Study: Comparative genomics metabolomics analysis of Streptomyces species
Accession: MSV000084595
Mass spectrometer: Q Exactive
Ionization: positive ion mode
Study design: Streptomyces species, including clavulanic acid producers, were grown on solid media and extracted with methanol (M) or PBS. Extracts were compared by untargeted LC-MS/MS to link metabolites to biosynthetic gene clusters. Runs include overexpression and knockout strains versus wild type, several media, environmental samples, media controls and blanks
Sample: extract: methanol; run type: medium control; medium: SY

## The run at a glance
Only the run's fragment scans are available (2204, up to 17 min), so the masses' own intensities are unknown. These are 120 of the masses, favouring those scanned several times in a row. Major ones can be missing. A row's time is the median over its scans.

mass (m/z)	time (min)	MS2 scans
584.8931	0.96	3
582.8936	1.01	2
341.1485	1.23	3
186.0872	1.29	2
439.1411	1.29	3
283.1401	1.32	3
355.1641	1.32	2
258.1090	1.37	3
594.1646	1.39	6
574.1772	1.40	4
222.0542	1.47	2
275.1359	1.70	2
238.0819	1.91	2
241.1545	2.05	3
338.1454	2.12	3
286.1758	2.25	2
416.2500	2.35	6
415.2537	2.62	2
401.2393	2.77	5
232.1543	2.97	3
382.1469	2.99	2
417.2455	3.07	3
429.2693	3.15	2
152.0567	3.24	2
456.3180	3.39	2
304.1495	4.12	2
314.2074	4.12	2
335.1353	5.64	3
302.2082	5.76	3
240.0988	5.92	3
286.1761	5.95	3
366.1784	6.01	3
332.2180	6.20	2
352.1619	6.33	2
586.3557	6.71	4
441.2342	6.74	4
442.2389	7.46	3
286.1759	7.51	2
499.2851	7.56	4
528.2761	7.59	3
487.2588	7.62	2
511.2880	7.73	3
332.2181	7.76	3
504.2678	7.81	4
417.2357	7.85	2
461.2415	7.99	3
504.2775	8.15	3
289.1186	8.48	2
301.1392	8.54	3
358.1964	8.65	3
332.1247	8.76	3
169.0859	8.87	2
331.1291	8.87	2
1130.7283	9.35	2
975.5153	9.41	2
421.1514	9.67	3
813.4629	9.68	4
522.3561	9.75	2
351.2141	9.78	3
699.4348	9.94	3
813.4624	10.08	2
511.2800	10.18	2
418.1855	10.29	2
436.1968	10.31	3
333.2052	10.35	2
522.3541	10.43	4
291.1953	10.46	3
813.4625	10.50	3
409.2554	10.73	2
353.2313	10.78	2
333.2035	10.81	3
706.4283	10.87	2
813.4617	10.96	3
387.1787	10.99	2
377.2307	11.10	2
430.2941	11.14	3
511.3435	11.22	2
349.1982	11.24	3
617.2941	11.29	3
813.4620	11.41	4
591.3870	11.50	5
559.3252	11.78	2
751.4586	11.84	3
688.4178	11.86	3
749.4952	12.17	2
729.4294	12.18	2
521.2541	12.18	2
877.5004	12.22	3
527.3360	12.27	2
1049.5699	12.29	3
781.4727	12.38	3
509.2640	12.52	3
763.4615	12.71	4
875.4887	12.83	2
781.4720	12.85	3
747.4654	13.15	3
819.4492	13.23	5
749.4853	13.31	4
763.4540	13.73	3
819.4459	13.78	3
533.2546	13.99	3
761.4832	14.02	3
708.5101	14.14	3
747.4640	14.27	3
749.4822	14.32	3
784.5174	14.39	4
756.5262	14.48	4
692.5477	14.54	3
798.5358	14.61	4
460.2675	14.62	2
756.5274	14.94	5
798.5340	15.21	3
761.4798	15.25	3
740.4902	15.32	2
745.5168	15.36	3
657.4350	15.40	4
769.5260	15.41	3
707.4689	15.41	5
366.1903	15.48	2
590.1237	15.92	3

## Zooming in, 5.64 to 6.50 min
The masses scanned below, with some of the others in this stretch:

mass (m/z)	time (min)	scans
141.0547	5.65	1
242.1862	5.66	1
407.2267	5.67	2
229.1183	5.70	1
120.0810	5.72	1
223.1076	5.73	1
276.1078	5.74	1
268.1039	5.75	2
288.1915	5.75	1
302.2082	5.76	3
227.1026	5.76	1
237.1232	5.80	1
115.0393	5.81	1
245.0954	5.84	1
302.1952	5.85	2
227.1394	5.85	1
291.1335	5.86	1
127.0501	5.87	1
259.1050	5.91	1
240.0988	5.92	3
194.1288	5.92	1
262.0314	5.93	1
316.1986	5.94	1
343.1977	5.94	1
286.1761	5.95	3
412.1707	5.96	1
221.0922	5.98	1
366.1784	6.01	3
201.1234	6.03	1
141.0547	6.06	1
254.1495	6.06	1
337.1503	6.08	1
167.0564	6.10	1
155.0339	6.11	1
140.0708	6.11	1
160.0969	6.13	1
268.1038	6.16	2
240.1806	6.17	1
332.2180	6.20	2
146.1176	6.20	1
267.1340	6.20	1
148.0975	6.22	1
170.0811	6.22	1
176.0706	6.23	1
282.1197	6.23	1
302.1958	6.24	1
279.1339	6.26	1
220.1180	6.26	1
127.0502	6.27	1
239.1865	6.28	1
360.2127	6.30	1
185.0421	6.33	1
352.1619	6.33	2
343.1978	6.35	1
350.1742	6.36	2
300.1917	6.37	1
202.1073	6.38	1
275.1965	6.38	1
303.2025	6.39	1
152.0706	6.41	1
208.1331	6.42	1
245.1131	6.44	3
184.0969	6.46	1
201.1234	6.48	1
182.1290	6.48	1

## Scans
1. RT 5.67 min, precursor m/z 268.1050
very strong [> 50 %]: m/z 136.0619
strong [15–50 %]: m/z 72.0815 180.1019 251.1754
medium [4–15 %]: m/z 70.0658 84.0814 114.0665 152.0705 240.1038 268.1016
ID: Small ions: 136.0619 C5H6N5+, 114.0665 C4H8N3O+, 84.0814 C5H10N+, 72.0815 C4H10N+, 70.0658 C4H8N+.

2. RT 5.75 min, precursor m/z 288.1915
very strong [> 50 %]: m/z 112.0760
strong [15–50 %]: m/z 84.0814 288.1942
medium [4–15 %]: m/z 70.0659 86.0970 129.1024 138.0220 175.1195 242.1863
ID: C13H26N3O4+; most likely C13H25N3O4 as [M+H]+. No structure assigned. (p = 0.98). Likely class: Carboxylic acids and derivatives.
Assigned peaks:
- 288.1942 precursor
- 242.1863 C12H24N3O2+ loss of CH2O2
- 129.1024 C6H13N2O+
- 112.0760 C6H10NO+
- 86.0970 C5H12N+
- 84.0814 C5H10N+
- 70.0659 C4H8N+

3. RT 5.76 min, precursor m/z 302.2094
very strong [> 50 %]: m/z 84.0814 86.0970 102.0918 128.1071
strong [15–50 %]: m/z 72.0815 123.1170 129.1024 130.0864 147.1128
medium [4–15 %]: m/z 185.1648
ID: Small ions: 147.1128 C6H15N2O2+, 130.0864 C6H12NO2+, 129.1024 C6H13N2O+, 128.1071 C7H14NO+, 123.1170 C9H15+, 102.0918 C5H12NO+, 86.0970 C5H12N+, 84.0814 C5H10N+, 72.0815 C4H10N+.

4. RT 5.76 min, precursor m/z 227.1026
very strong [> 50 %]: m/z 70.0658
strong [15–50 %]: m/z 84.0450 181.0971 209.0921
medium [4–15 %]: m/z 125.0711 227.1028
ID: [M+H]+ of C10H14N2O4; a weak lead is Cyclo(Pro-Glu), O=C(O)CCC1NC(=O)C2CCCN2C1=O or something close to it. (p = 0.50). Likely class: Carboxylic acids and derivatives.
Assigned peaks:
- 227.1028 precursor
- 209.0921 C10H13N2O3+ loss of H2O
- 181.0971 C9H13N2O2+ loss of CH2O2
- 125.0711 C6H9N2O+
- 84.0450 C4H6NO+
- 70.0658 C4H8N+
Candidates for C10H14N2O4 [M+H]+, with the chance of each:
- 0.37 Cyclo(Pro-Glu), O=C(O)CCC1NC(=O)C2CCCN2C1=O
- 0.04 CC(C(=O)O)N1CC(=O)N2CCCC2C1=O
- 0.59 not listed

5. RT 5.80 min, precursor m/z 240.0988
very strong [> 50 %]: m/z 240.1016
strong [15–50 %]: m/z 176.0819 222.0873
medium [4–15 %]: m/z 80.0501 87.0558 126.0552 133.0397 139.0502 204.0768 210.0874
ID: Small ions: 139.0502 C6H7N2O2+, 126.0552 C6H8NO2+, 87.0558 C3H7N2O+, 80.0501 C5H6N+.

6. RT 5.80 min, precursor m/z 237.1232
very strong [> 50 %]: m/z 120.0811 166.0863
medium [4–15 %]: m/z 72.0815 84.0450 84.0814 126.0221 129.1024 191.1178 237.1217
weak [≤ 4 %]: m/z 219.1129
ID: C12H17N2O3+; most likely C12H16N2O3 as [M+H]+. No structure assigned. (p = 0.98). Likely class: Carboxylic acids and derivatives.
Assigned peaks:
- 237.1217 precursor
- 191.1178 C11H15N2O+ loss of CH2O2
- 166.0863 C9H12NO2+ loss of C3H5NO
- 129.1024 C6H13N2O+
- 120.0811 C8H10N+
- 84.0814 C5H10N+
- 84.0450 C4H6NO+
- 72.0815 C4H10N+
Candidates for C12H16N2O3 [M+H]+, with the chance of each:
- 0.30 Ala-phe, CC(N)C(=O)NC(Cc1ccccc1)C(=O)O
- 0.70 not listed

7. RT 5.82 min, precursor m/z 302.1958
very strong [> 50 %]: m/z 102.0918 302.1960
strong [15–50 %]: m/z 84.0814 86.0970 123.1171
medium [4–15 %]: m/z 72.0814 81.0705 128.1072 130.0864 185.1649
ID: Best ion formula, uncertain: C15H28NO5+. (p = 0.74).
Assigned peaks:
- 302.1960 precursor
- 130.0864 C6H12NO2+
- 128.1072 C7H14NO+
- 123.1171 C9H15+
- 102.0918 C5H12NO+
- 86.0970 C5H12N+
- 84.0814 C5H10N+
- 81.0705 C6H9+
- 72.0814 C4H10N+
Candidates for C15H27NO5 [M+H]+, with the chance of each:
- 0.18 CC1(C)CC(OC(=O)CCC(=O)O)CC(C)(C)N1CCO
- 0.05 CCON1C(C)(C)CC(OC(=O)CCC(=O)O)CC1(C)C
- 0.77 not listed

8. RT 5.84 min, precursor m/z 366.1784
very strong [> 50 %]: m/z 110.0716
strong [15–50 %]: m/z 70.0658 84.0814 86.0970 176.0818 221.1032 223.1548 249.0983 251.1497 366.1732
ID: Ranked ion formulas (unconfirmed): C16H24N5O5+, score 0.25. Small ions: 110.0716 C5H8N3+, 86.0970 C5H12N+, 84.0814 C5H10N+, 70.0658 C4H8N+.

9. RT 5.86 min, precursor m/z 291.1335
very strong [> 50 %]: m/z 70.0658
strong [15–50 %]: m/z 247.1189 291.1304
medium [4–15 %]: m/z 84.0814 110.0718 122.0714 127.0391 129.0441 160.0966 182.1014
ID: Best ion formula, uncertain: C15H19N2O4+. This ion alone may not settle the call. (p = 0.88).
Assigned peaks:
- 160.0966 C7H14NO3+
- 129.0441 C8H5N2+
- 127.0391 C6H7O3+
- 84.0814 C5H10N+
- 70.0658 C4H8N+

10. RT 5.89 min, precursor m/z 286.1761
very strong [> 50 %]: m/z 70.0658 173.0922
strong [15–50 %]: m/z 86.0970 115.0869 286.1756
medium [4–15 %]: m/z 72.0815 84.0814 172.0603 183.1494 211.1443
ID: [M+H]+ of C13H23N3O4; a weak lead is Ile-Pro-Gly, CCC(C)C(N)C(=O)N1CCCC1C(=O)NCC(=O)O or something close to it. (p = 0.50).
Assigned peaks:
- 286.1756 precursor
- 211.1443 C11H19N2O2+ loss of C2H5NO2
- 183.1494 C10H19N2O+
- 173.0922 C7H13N2O3+
- 172.0603 C7H10NO4+
- 115.0869 C5H11N2O+
- 86.0970 C5H12N+
- 84.0814 C5H10N+
- 72.0815 C4H10N+
- 70.0658 C4H8N+

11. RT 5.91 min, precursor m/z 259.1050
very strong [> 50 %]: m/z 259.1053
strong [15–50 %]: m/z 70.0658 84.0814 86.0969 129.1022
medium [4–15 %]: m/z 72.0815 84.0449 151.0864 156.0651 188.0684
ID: C12H16N2NaO3+; most likely C12H16N2O3 as [M+Na]+. No structure assigned. (p = 0.95).
Assigned peaks:
- 259.1053 precursor
- 188.0684 C9H11NNaO2+ loss of C3H5NO
- 156.0651 C7H10NO3+
- 151.0864 C8H11N2O+
- 129.1022 C6H13N2O+
- 86.0969 C5H12N+
- 84.0814 C5H10N+
- 84.0449 C4H6NO+
- 72.0815 C4H10N+
- 70.0658 C4H8N+

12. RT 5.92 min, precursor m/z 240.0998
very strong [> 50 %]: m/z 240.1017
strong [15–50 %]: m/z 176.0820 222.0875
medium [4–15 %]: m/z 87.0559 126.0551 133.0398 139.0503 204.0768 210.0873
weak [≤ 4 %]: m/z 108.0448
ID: Small ions: 139.0503 C6H7N2O2+, 126.0551 C6H8NO2+, 108.0448 C6H6NO+, 87.0559 C3H7N2O+.

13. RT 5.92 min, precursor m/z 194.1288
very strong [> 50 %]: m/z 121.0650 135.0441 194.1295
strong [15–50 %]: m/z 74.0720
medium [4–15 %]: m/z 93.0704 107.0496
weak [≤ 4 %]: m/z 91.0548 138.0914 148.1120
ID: Best ion formula, uncertain: C10H16N3O+. (p = 0.51).
Assigned peaks:
- 194.1295 precursor
- 121.0650 C8H9O+ loss of C2H7N3
- 107.0496 C7H7O+ loss of C3H9N3
- 93.0704 C7H9+

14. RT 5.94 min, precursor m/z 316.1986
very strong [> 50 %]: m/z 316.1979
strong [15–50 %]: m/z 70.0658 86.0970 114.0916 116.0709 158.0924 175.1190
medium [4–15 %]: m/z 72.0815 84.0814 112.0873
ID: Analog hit: Arg-C5:0 | CCCCC(=O)NC(CCCNC(=N)N)C(=O)O | [M+H]+ | delta +57.0215 | +C2H3NO. 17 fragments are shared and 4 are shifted. Ion C13H26N5O4+, neutral C13H25N5O4. The link is tentative.
Assigned peaks:
- 316.1979 precursor
- 175.1190 C6H15N4O2+
- 158.0924 C6H12N3O2+
- 116.0709 C5H10NO2+
- 114.0916 C6H12NO+
- 112.0873 C5H10N3+
- 84.0814 C5H10N+
- 72.0815 C4H10N+
- 70.0658 C4H8N+

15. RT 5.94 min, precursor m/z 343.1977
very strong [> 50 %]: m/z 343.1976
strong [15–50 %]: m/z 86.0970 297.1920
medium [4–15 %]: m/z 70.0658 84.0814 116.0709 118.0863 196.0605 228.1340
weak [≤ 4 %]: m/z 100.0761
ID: C15H27N4O5+; most likely C15H26N4O5 as [M+H]+. No structure assigned. (p = 0.73).
Assigned peaks:
- 343.1976 precursor
- 297.1920 C14H25N4O3+ loss of CH2O2
- 228.1340 C10H18N3O3+
- 196.0605 C9H10NO4+
- 118.0863 C5H12NO2+
- 116.0709 C5H10NO2+
- 100.0761 C5H10NO+
- 86.0970 C5H12N+
- 84.0814 C5H10N+
- 70.0658 C4H8N+
Candidates for C15H26N4O5 [M+H]+, with the chance of each:
- 0.21 Leu-Asn-Pro, CC(C)CC(N)C(=O)NC(CC(N)=O)C(=O)N1CCCC1C(=O)O
- 0.12 Ile-Asn-Pro, CCC(C)C(N)C(=O)NC(CC(N)=O)C(=O)N1CCCC1C(=O)O
- 0.04 Asn-Ile-Pro, CCC(C)C(NC(=O)C(N)CC(N)=O)C(=O)N1CCCC1C(=O)O
- 0.63 not listed

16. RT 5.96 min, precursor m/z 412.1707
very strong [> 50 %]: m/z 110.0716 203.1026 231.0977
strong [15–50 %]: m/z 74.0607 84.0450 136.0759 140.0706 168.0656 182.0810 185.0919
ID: [M+H]+ of C18H25N3O8; a weak lead is Thr-Glu-Tyr, CC(O)C(N)C(=O)NC(CCC(=O)O)C(=O)NC(Cc1ccc(O)cc1)C(=O)O or something close to it. (p = 0.52).
Assigned peaks:
- 231.0977 C9H15N2O5+
- 203.1026 C8H15N2O4+
- 185.0919 C8H13N2O3+
- 182.0810 C9H12NO3+
- 168.0656 C8H10NO3+
- 140.0706 C7H10NO2+
- 136.0759 C8H10NO+
- 110.0716 C5H8N3+
- 84.0450 C4H6NO+
- 74.0607 C3H8NO+
Candidates for C18H25N3O8 [M+H]+, with the chance of each:
- 0.40 Thr-Glu-Tyr, CC(O)C(N)C(=O)NC(CCC(=O)O)C(=O)NC(Cc1ccc(O)cc1)C(=O)O
- 0.04 Glu-Thr-Tyr, CC(O)C(NC(=O)C(N)CCC(=O)O)C(=O)NC(Cc1ccc(O)cc1)C(=O)O
- 0.56 not listed

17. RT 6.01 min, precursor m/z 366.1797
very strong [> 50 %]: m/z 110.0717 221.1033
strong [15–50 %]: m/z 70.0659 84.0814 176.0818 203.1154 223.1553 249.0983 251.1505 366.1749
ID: Small ions: 110.0717 C5H8N3+, 84.0814 C5H10N+, 70.0659 C4H8N+.

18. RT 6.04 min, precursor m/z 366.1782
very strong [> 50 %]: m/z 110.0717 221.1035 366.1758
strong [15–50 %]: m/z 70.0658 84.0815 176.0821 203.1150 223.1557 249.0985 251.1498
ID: Formula C16H23N5O5 ([M+H]+), rings plus double bonds: 8. No structure assigned.
Assigned peaks:
- 366.1758 precursor
- 251.1498 C12H19N4O2+
- 249.0985 C11H13N4O3+
- 223.1557 C11H19N4O+
- 221.1035 C10H13N4O2+
- 203.1150 C7H15N4O3+
- 176.0821 C9H10N3O+
- 110.0717 C5H8N3+
- 84.0815 C5H10N+
- 70.0658 C4H8N+

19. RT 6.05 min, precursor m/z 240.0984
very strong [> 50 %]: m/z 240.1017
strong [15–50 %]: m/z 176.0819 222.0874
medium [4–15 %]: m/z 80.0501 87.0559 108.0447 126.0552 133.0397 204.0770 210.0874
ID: Ranked ion formulas (unconfirmed): C10H14N3O4+, score 0.78. Top candidate: [M+H]+ of C10H13N3O4. Assuming C10H14N3O4+: fragment formulas: 222.0874 C10H12N3O3+, 210.0874 C9H12N3O3+, 204.0770 C10H10N3O2+, 176.0819 C9H10N3O+, 133.0397 C7H5N2O+, 126.0552 C6H8NO2+, 108.0447 C6H6NO+, 87.0559 C3H7N2O+, 80.0501 C5H6N+. Mass differences fit H2O to 222.0874, CH2O to 210.0874, 2 H2O to 204.0770, CH2O2 + H2O to 176.0819.

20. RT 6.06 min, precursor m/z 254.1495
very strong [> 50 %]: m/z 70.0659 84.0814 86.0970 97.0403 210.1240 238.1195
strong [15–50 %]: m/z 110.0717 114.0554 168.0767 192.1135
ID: Best ion formula, uncertain: C12H20N3O3+. This ion alone may not settle the call. (p = 0.69).
Assigned peaks:
- 238.1195 C11H16N3O3+ loss of CH4
- 210.1240 C10H16N3O2+ loss of C2H4O
- 192.1135 C10H14N3O+ loss of C2H6O2
- 168.0767 C7H10N3O2+ loss of C5H10O
- 114.0554 C5H8NO2+
- 110.0717 C5H8N3+
- 97.0403 C4H5N2O+
- 86.0970 C5H12N+
- 84.0814 C5H10N+
- 70.0659 C4H8N+

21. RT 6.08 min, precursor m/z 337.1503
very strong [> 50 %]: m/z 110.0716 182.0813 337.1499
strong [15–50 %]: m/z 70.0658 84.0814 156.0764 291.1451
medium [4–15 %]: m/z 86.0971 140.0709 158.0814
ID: C15H21N4O5+; most likely C15H20N4O5 as [M+H]+. No structure assigned. (p = 0.84).
Assigned peaks:
- 337.1499 precursor
- 291.1451 C14H19N4O3+ loss of CH2O2
- 182.0813 C9H12NO3+
- 158.0814 C7H12NO3+
- 156.0764 C6H10N3O2+
- 140.0709 C7H10NO2+
- 110.0716 C5H8N3+
- 86.0971 C5H12N+
- 84.0814 C5H10N+
- 70.0658 C4H8N+

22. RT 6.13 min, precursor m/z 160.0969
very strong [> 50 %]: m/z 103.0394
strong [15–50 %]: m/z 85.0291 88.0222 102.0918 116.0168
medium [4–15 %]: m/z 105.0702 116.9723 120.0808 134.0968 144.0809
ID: Composition C7H14NO3+; not identified further. (p = 0.99).
Assigned peaks:
- 103.0394 C4H7O3+ loss of C3H7N
- 102.0918 C5H12NO+ loss of C2H2O2
- 85.0291 C4H5O2+ loss of C3H9NO

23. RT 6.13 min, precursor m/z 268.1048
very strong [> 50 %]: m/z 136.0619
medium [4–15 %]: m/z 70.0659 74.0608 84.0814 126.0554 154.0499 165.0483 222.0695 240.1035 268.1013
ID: Best ion formula, uncertain: C10H14N5O4+. A better scan would help confirm this. (p = 0.75).
Assigned peaks:
- 154.0499 C7H8NO3+
- 136.0619 C5H6N5+
- 126.0554 C6H8NO2+
- 84.0814 C5H10N+
- 74.0608 C3H8NO+
- 70.0659 C4H8N+
Candidates for C10H13N5O4 [M+H]+, with the chance of each:
- 0.19 Adenosine, Nc1ncnc2c1ncn2C1OC(CO)C(O)C1O
- 0.81 not listed

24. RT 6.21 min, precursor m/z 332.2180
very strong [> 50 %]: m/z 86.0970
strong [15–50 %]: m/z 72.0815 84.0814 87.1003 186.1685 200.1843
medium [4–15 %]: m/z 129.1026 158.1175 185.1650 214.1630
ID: C15H30N3O5+; most likely C15H29N3O5 as [M+H]+. No structure assigned. (p = 0.97).
Assigned peaks:
- 185.1650 C10H21N2O+
- 158.1175 C8H16NO2+
- 129.1026 C6H13N2O+
- 86.0970 C5H12N+
- 84.0814 C5H10N+
- 72.0815 C4H10N+

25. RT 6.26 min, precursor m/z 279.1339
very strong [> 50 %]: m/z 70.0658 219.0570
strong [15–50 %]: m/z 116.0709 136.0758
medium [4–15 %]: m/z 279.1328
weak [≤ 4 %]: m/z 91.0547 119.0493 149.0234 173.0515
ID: C14H19N2O4+; most likely C14H18N2O4 as [M+H]+. No structure assigned. (p = 0.94).
Assigned peaks:
- 279.1328 precursor
- 136.0758 C8H10NO+
- 116.0709 C5H10NO2+
- 70.0658 C4H8N+

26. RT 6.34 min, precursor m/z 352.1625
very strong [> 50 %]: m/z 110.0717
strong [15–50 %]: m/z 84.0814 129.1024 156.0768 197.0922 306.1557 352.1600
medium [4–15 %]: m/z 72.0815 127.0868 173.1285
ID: Best ion formula, uncertain: C15H22N5O5+. (p = 0.66).
Assigned peaks:
- 352.1600 precursor
- 306.1557 C14H20N5O3+ loss of CH2O2
- 197.0922 C9H13N2O3+
- 173.1285 C8H17N2O2+
- 156.0768 C6H10N3O2+
- 129.1024 C6H13N2O+
- 127.0868 C6H11N2O+
- 110.0717 C5H8N3+
- 84.0814 C5H10N+
- 72.0815 C4H10N+

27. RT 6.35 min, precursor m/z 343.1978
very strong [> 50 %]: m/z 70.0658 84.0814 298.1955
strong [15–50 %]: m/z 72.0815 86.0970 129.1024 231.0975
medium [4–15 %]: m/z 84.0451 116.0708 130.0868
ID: Small ions: 130.0868 C6H12NO2+, 129.1024 C6H13N2O+, 116.0708 C5H10NO2+, 86.0970 C5H12N+, 84.0814 C5H10N+, 84.0451 C4H6NO+, 72.0815 C4H10N+, 70.0658 C4H8N+.

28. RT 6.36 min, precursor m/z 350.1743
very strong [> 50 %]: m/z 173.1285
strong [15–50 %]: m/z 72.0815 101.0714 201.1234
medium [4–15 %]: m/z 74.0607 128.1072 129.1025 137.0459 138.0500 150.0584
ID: [M+H]+ of C14H27N3O5S; a weak lead is Thr-Val-Met, CSCCC(NC(=O)C(NC(=O)C(N)C(C)O)C(C)C)C(=O)O or something close to it. (p = 0.53).
Assigned peaks:
- 201.1234 C9H17N2O3+
- 173.1285 C8H17N2O2+
- 150.0584 C5H12NO2S+
- 129.1025 C6H13N2O+
- 128.1072 C7H14NO+
- 101.0714 C4H9N2O+
- 74.0607 C3H8NO+
- 72.0815 C4H10N+

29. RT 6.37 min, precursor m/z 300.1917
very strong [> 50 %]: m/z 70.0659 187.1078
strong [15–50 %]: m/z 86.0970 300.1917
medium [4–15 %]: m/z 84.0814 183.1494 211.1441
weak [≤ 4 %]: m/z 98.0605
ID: C14H26N3O4+; most likely C14H25N3O4 as [M+H]+. No structure assigned. (p = 1.00).
Assigned peaks:
- 300.1917 precursor
- 211.1441 C11H19N2O2+ loss of C3H7NO2
- 187.1078 C8H15N2O3+
- 183.1494 C10H19N2O+
- 86.0970 C5H12N+
- 84.0814 C5H10N+
- 70.0659 C4H8N+
Candidates for C14H25N3O4 [M+H]+, with the chance of each:
- 0.16 Ile-Pro-Ala, CCC(C)C(N)C(=O)N1CCCC1C(=O)NC(C)C(=O)O
- 0.11 Leu-Pro-Ala, CC(C)CC(N)C(=O)N1CCCC1C(=O)NC(C)C(=O)O
- 0.73 not listed

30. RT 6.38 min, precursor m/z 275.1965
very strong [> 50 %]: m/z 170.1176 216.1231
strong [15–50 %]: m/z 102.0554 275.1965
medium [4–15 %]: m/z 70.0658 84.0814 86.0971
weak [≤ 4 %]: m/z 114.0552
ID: Composition C13H27N2O4+; not identified further. (p = 0.98).
Assigned peaks:
- 275.1965 precursor
- 216.1231 C10H18NO4+ loss of C3H9N
- 170.1176 C9H16NO2+
- 102.0554 C4H8NO2+
- 86.0971 C5H12N+
- 84.0814 C5H10N+
- 70.0658 C4H8N+
Candidates for C13H27N2O4 [M]+, with the chance of each:
- 0.11 CC(C)CC(NC(=O)CC(O)C[N+](C)(C)C)C(=O)O (in silico)
- 0.07 CCC(C)C(NC(=O)CC(O)C[N+](C)(C)C)C(=O)O (in silico)
- 0.82 not listed

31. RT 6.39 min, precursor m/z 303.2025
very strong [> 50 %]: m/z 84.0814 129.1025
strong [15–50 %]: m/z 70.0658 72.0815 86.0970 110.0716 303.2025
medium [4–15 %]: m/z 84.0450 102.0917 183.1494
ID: Best ion formula, uncertain: C13H27N4O4+. (p = 0.59).
Assigned peaks:
- 303.2025 precursor
- 183.1494 C10H19N2O+
- 129.1025 C6H13N2O+
- 110.0716 C5H8N3+
- 102.0917 C5H12NO+
- 86.0970 C5H12N+
- 84.0814 C5H10N+
- 84.0450 C4H6NO+
- 72.0815 C4H10N+
- 70.0658 C4H8N+
Candidates for C13H26N4O4 [M+H]+, with the chance of each:
- 0.06 Val-Lys-Gly, CC(C)C(N)C(=O)NC(CCCCN)C(=O)NCC(=O)O
- 0.06 Lys-Val-Gly, CC(C)C(NC(=O)C(N)CCCCN)C(=O)NCC(=O)O
- 0.05 glycylvalyllysine, CC(C)C(NC(=O)CN)C(=O)NC(CCCCN)C(=O)O
- 0.04 Lys-Gly-Val, CC(C)C(NC(=O)CNC(=O)C(N)CCCCN)C(=O)O
- 0.03 valylglycyllysine, CC(C)C(N)C(=O)NCC(=O)NC(CCCCN)C(=O)O
- 0.76 not listed

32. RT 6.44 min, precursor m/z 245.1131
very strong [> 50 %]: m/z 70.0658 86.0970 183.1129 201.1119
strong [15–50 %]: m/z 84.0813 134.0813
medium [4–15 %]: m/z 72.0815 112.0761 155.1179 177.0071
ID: C10H17N2O5+; most likely C10H16N2O5 as [M+H]+. No structure assigned. (p = 0.84).
Assigned peaks:
- 183.1129 C9H15N2O2+ loss of CH2O3
- 155.1179 C8H15N2O+ loss of C2H2O4
- 134.0813 C5H12NO3+
- 112.0761 C6H10NO+
- 86.0970 C5H12N+
- 84.0813 C5H10N+
- 72.0815 C4H10N+
- 70.0658 C4H8N+

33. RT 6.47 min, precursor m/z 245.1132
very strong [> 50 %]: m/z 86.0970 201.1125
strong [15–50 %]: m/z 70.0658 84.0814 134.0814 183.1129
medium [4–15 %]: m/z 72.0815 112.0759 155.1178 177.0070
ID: C10H17N2O5+; most likely C10H16N2O5 as [M+H]+. No structure assigned. (p = 0.84).
Assigned peaks:
- 183.1129 C9H15N2O2+ loss of CH2O3
- 155.1178 C8H15N2O+ loss of C2H2O4
- 134.0814 C5H12NO3+
- 112.0759 C6H10NO+
- 86.0970 C5H12N+
- 84.0814 C5H10N+
- 72.0815 C4H10N+
- 70.0658 C4H8N+

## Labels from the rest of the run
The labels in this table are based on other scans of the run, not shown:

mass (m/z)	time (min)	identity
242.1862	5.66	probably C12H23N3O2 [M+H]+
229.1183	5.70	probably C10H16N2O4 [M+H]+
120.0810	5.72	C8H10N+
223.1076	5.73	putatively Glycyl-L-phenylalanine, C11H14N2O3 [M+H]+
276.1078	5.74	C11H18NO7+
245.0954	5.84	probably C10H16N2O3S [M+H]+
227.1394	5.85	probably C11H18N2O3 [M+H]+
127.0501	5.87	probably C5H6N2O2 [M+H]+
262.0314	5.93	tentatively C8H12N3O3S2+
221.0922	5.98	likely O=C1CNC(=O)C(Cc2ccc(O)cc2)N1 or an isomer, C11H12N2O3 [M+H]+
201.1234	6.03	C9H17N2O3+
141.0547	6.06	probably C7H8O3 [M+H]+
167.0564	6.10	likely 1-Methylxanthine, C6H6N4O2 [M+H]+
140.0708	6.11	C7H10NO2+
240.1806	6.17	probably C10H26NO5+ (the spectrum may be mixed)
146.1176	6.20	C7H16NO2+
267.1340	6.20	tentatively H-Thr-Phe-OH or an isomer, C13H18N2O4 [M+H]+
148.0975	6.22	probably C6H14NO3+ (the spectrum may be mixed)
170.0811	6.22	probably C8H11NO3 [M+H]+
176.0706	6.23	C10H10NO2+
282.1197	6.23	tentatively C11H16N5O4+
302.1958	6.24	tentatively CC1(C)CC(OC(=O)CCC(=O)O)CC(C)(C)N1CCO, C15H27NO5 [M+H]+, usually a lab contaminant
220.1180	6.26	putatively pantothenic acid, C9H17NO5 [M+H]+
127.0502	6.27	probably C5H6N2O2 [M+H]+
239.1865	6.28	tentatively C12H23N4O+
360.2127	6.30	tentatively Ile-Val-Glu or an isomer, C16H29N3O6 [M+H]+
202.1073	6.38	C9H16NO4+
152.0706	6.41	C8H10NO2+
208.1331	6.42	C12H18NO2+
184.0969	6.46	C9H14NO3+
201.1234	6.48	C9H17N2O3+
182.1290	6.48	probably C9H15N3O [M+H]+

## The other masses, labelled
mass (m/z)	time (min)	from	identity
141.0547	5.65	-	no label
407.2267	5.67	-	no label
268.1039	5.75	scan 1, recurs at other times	no label (perhaps background, or a peak's tail)
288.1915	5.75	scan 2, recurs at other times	probably C13H25N3O4 [M+H]+ (perhaps background, or a peak's tail)
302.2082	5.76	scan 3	no label
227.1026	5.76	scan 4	tentatively Cyclo(Pro-Glu) or an isomer, C10H14N2O4 [M+H]+
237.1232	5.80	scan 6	probably C12H16N2O3 [M+H]+
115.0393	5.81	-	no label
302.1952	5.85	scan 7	tentatively C15H28NO5+
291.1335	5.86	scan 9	tentatively C15H19N2O4+
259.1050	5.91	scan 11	probably C12H16N2O3 [M+Na]+
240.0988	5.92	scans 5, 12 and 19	no label
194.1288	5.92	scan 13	tentatively C10H16N3O+
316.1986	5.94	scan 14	probably C13H25N5O4 [M+H]+
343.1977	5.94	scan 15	probably C15H26N4O5 [M+H]+
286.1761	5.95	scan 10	tentatively Ile-Pro-Gly or an isomer, C13H23N3O4 [M+H]+
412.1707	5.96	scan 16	tentatively Thr-Glu-Tyr or an isomer, C18H25N3O8 [M+H]+
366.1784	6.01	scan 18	probably C16H23N5O5 [M+H]+
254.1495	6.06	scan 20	tentatively C12H20N3O3+
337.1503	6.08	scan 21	probably C15H20N4O5 [M+H]+
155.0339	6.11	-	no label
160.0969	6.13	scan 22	C7H14NO3+
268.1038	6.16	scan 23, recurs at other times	tentatively C10H14N5O4+ (perhaps background, or a peak's tail)
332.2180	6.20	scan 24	probably C15H29N3O5 [M+H]+
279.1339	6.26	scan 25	probably C14H18N2O4 [M+H]+
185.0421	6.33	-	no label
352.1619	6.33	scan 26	tentatively C15H22N5O5+
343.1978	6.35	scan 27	no label
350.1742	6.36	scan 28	tentatively Thr-Val-Met or an isomer, C14H27N3O5S [M+H]+
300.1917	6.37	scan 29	probably C14H25N3O4 [M+H]+
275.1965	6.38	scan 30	C13H27N2O4+
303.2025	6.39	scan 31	tentatively C13H27N4O4+
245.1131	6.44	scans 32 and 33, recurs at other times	probably C10H16N2O5 [M+H]+ (perhaps background, or a peak's tail)